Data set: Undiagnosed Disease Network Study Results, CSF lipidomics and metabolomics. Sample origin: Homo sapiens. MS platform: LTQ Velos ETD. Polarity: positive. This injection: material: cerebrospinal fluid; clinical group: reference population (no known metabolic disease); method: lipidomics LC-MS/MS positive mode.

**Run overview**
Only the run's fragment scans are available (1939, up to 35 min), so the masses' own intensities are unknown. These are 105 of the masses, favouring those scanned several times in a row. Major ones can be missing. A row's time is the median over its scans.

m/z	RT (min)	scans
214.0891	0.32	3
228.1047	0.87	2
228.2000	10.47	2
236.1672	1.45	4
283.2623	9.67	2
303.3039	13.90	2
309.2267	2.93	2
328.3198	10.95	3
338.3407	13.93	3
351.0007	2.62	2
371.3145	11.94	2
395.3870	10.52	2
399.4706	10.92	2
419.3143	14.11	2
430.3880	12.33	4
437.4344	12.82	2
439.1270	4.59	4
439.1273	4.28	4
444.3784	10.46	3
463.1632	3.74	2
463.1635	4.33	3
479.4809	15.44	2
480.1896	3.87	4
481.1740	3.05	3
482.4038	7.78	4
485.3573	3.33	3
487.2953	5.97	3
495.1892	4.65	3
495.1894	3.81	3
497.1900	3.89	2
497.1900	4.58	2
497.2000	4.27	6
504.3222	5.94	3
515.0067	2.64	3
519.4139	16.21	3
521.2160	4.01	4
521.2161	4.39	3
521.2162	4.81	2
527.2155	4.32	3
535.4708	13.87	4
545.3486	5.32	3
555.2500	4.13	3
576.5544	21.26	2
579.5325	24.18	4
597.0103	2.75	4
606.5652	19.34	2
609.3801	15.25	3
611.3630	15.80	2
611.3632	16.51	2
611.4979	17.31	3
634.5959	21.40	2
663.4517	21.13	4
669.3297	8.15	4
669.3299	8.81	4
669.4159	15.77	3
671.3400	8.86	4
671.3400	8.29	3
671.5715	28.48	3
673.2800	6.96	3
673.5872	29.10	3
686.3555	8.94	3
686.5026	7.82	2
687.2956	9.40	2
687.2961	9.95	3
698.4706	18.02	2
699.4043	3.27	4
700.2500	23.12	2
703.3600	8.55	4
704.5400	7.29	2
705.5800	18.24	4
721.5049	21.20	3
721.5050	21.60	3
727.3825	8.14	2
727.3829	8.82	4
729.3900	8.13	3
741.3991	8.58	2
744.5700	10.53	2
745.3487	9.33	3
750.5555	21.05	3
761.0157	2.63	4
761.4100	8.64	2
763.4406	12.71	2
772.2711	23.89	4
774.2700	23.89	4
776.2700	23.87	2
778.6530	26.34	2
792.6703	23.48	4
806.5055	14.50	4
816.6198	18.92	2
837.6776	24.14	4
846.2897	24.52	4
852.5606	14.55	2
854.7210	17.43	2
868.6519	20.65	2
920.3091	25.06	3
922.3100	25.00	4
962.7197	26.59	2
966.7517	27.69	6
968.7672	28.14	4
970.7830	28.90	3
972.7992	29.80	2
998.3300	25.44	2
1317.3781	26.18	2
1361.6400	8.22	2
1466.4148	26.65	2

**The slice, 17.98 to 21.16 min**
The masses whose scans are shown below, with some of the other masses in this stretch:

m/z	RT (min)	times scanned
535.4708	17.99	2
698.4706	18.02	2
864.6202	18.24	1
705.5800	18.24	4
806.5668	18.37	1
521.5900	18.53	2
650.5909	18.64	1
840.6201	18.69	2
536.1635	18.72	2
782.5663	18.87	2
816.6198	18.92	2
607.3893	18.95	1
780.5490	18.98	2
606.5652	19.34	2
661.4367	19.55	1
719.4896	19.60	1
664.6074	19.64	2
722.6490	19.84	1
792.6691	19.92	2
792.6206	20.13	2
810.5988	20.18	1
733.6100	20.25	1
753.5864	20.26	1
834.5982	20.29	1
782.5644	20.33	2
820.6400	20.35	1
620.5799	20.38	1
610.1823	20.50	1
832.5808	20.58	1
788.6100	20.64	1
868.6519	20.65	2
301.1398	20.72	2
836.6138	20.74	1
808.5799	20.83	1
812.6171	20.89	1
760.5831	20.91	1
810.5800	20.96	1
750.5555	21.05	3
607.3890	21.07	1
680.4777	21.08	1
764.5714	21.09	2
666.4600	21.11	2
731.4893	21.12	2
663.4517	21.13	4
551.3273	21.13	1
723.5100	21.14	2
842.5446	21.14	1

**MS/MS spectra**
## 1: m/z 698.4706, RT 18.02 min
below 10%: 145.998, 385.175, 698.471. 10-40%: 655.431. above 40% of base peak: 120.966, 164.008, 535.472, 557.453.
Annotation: Likely formula C36H70NO8P ([M+Na]+, ion C36H70NNaO8P+). (p = 0.99). Likely class: Glycerophospholipids.
Annotated peaks: 145.998 = C2H6NNaO3P+; 164.008 = C2H8NNaO4P+; 385.175 = C17H31NaO6P+; 557.453 = C34H62NaO4+; 655.431 = C34H65NaO8P+ (loss of C2H5N); 698.471 = precursor

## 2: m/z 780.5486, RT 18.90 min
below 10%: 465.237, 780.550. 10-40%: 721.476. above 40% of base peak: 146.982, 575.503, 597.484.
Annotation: Ion formula C42H80NNaO8P+; adduct and structure open. (p = 0.98). Likely class: Glycerophospholipids.
Annotated peaks: 146.982 = C2H5NaO4P+; 465.237 = C23H39NaO6P+; 721.476 = C39H71NaO8P+ (loss of C3H9N); 780.550 = precursor

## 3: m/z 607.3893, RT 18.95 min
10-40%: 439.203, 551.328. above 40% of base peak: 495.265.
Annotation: Likely formula C38H55O4P ([M+H]+, ion C38H56O4P+). (p = 0.88). Likely class: Organic phosphoric acids and derivatives.
Annotated peaks: 439.203 = C26H32O4P+; 495.265 = C30H40O4P+; 551.328 = C34H48O4P+ (loss of C4H8)
Candidates for C38H55O4P [M+H]+, with the chance of each: CC(C)(C)c1ccc(OP(=O)(Oc2ccc(C(C)(C)C)cc2C(C)(C)C)Oc2ccc(C(C)(C)C)cc2C(C)(C)C)cc1 (in silico) 16%; (2-tert-butylphenyl) bis(2,4-ditert-butylphenyl) phosphate, CC(C)(C)c1ccc(OP(=O)(Oc2ccccc2C(C)(C)C)Oc2ccc(C(C)(C)C)cc2C(C)(C)C)c(C(C)(C)C)c1 4%; not listed 80%

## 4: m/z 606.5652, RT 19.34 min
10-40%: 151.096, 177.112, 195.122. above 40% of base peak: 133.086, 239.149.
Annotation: Tentative composition C35H76NO6+. (p = 0.67).
Annotated peaks: 151.096 = C6H15O4+; 195.122 = C8H19O5+; 239.149 = C10H23O6+
Candidates for C35H72O6 [M+NH4]+, with the chance of each: CCCCCCCCCCCCCCCCCCCCCCCCCOCCOCCOCCOCCOCCO (in silico) 17%; not listed 83%

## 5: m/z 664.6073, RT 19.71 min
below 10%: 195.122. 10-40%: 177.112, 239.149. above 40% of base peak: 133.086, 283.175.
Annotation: Tentative composition C38H82NO7+. (p = 0.58).
Annotated peaks: 195.122 = C8H19O5+; 239.149 = C10H23O6+; 283.175 = C12H27O7+
Candidates for C38H78O7 [M+NH4]+, with the chance of each: CCCCCCCCCCCCCCCCCCCCCCCCCCOCCOCCOCCOCCOCCOCCO (in silico) 19%; not listed 81%

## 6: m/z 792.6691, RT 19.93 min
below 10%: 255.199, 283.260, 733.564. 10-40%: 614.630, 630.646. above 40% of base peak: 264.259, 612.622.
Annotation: Likely formula C48H91NO8 ([M+H-H2O]+, ion C48H90NO7+). (p = 0.80).
Annotated peaks: 614.630 = C42H80NO+

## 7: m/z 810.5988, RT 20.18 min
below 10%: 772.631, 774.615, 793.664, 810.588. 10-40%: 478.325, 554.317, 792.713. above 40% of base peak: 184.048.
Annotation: Tentative composition C46H85NO8P+.

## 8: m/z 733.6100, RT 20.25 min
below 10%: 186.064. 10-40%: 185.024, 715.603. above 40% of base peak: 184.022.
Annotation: Tentative composition C42H86O7P+. A better scan would help confirm this. Some main peaks are unassigned, so the spectrum may be mixed.

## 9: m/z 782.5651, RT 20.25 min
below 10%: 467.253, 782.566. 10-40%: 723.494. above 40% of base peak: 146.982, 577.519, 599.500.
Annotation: [M+Na]+ of PC 34:1, C42H82NO8P. (p = 0.97).
Annotated peaks: 146.982 = C2H5NaO4P+; 467.253 = C23H41NaO6P+; 723.494 = C39H73NaO8P+ (loss of C3H9N); 782.566 = precursor

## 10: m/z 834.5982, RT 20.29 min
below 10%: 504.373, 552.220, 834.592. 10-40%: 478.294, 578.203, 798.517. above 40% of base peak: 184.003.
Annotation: A weak lead: PC 40:6, C48H84NO8P, [M+H]+. A better scan would help confirm this. (p = 0.66).
Annotated peaks: 478.294 = C23H45NO7P+; 834.592 = precursor

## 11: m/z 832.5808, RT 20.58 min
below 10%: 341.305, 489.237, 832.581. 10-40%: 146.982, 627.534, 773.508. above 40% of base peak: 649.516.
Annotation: A weak lead: PC 38:4, C46H84NO8P, [M+Na]+. (p = 0.50).
Annotated peaks: 146.982 = C2H5NaO4P+; 341.305 = C21H41O3+; 489.237 = C25H39NaO6P+; 773.508 = C43H75NaO8P+ (loss of C3H9N); 832.581 = precursor

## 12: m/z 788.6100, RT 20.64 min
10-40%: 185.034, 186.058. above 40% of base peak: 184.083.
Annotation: Tentative composition C44H87NO8P+. A better scan would help confirm this.

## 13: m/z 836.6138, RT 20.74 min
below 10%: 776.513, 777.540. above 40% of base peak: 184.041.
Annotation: Likely the lipid PC 40:5 (C48H86NO8P, [M+H]+). A better scan would help confirm this. (p = 0.70).
Annotated peaks: 184.041 = C11H6NO2+; 777.540 = C45H78O8P+ (loss of C3H9N)

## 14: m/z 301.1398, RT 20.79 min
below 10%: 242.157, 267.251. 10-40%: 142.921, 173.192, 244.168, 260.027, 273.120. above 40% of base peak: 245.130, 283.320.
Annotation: Tentative composition C16H22NaO4+. A better scan would help confirm this.

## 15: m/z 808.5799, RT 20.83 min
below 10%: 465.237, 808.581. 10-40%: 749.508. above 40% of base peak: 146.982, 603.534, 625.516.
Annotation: Tentative composition C44H84NNaO8P+. (p = 0.64). Likely class: Glycerophospholipids.
Annotated peaks: 146.982 = C2H5NaO4P+; 465.237 = C23H39NaO6P+; 749.508 = C41H75NaO8P+ (loss of C3H9N); 808.581 = precursor

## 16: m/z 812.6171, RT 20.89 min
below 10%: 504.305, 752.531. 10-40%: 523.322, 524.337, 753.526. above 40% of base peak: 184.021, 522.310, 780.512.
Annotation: Ion formula C46H87NO8P+; adduct and structure open. A better scan would help confirm this. Some main peaks are unassigned, so the spectrum may be mixed.

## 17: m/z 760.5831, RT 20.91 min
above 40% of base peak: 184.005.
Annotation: Tentative composition C42H83NO8P+.

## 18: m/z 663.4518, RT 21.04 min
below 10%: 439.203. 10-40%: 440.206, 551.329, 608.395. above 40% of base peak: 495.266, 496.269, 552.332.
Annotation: Tentatively Tris(2,4-di-tert-butylphenyl)phosphate, CC(C)(C)c1ccc(OP(=O)(Oc2ccc(C(C)(C)C)cc2C(C)(C)C)Oc2ccc(C(C)(C)C)cc2C(C)(C)C)c(C(C)(C)C)c1 (C42H63O4P, [M+H]+). (p = 0.69). Likely class: Organic phosphoric acids and derivatives.
Annotated peaks: 439.203 = C26H32O4P+; 495.266 = C30H40O4P+; 551.329 = C34H48O4P+
Candidates for C42H63O4P [M+H]+, with the chance of each: Tris(2,4-di-tert-butylphenyl)phosphate, CC(C)(C)c1ccc(OP(=O)(Oc2ccc(C(C)(C)C)cc2C(C)(C)C)Oc2ccc(C(C)(C)C)cc2C(C)(C)C)c(C(C)(C)C)c1 69%; not listed 31%

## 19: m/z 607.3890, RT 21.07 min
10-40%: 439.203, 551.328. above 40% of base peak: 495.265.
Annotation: Likely formula C38H55O4P ([M+H]+, ion C38H56O4P+). A better scan would help confirm this. (p = 0.81).
Annotated peaks: 439.203 = C26H32O4P+; 495.265 = C30H40O4P+; 551.328 = C34H48O4P+ (loss of C4H8)
Candidates for C38H55O4P [M+H]+, with the chance of each: CC(C)(C)c1ccc(OP(=O)(Oc2ccc(C(C)(C)C)cc2C(C)(C)C)Oc2ccc(C(C)(C)C)cc2C(C)(C)C)cc1 (in silico) 13%; (2-tert-butylphenyl) bis(2,4-ditert-butylphenyl) phosphate, CC(C)(C)c1ccc(OP(=O)(Oc2ccccc2C(C)(C)C)Oc2ccc(C(C)(C)C)cc2C(C)(C)C)c(C(C)(C)C)c1 3%; not listed 84%

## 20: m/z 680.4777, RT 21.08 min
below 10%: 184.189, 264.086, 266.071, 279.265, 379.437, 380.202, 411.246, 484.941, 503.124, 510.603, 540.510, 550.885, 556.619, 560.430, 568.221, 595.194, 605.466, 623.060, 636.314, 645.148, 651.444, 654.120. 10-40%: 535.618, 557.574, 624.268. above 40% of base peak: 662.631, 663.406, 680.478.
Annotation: Tentative composition C42H67NO4P+. This ion alone may not settle the call. Some main peaks are unassigned, so the spectrum may be mixed.

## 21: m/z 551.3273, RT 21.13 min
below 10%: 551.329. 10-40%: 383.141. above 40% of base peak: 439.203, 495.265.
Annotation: Likely formula C34H47O4P ([M+H]+, ion C34H48O4P+). (p = 0.75).
Annotated peaks: 383.141 = C22H24O4P+; 439.203 = C26H32O4P+; 495.265 = C30H40O4P+ (loss of C4H8); 551.329 = precursor
Candidates for C34H47O4P [M+H]+, with the chance of each: bis(2,4-ditert-butylphenyl) phenyl phosphate, CC(C)(C)c1ccc(OP(=O)(Oc2ccccc2)Oc2ccc(C(C)(C)C)cc2C(C)(C)C)c(C(C)(C)C)c1 28%; CC(C)(C)c1ccc(OP(=O)(Oc2ccc(C(C)(C)C)cc2)Oc2ccc(C(C)(C)C)cc2C(C)(C)C)cc1 (in silico) 3%; not listed 69%

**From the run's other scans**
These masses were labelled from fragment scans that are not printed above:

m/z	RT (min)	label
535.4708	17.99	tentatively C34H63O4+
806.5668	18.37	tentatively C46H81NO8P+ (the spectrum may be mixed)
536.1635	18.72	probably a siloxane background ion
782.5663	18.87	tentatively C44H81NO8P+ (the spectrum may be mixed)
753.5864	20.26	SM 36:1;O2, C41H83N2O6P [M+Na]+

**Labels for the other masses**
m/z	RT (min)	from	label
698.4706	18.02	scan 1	probably C36H70NO8P [M+Na]+
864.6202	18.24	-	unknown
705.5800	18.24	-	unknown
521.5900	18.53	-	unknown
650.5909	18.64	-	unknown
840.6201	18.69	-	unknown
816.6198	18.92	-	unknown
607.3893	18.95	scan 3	probably C38H55O4P [M+H]+
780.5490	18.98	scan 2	C42H80NNaO8P+
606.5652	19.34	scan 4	tentatively C35H76NO6+
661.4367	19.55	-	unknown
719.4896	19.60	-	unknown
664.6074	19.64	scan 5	tentatively C38H82NO7+
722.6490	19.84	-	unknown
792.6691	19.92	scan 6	probably C48H91NO8 [M+H-H2O]+
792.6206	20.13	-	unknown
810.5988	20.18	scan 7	tentatively C46H85NO8P+
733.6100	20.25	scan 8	tentatively C42H86O7P+ (the spectrum may be mixed)
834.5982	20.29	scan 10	tentatively PC 40:6, C48H84NO8P [M+H]+
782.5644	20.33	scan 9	PC 34:1, C42H82NO8P [M+Na]+
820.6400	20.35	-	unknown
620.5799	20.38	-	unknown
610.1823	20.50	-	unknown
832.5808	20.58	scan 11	tentatively PC 38:4, C46H84NO8P [M+Na]+
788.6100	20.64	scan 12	tentatively C44H87NO8P+
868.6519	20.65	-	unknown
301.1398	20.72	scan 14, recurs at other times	tentatively C16H22NaO4+ (perhaps background, or a peak's tail)
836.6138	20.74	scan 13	likely PC 40:5, C48H86NO8P [M+H]+
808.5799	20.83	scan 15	tentatively C44H84NNaO8P+
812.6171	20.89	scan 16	probably C46H87NO8P+ (the spectrum may be mixed)
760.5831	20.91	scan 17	tentatively C42H83NO8P+
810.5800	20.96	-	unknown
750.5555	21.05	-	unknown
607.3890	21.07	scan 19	probably C38H55O4P [M+H]+
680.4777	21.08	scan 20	tentatively C42H67NO4P+ (the spectrum may be mixed)
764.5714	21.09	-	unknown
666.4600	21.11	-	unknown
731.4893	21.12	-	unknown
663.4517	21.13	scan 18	tentatively Tris(2,4-di-tert-butylphenyl)phosphate, C42H63O4P [M+H]+, usually a lab contaminant
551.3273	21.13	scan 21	probably C34H47O4P [M+H]+
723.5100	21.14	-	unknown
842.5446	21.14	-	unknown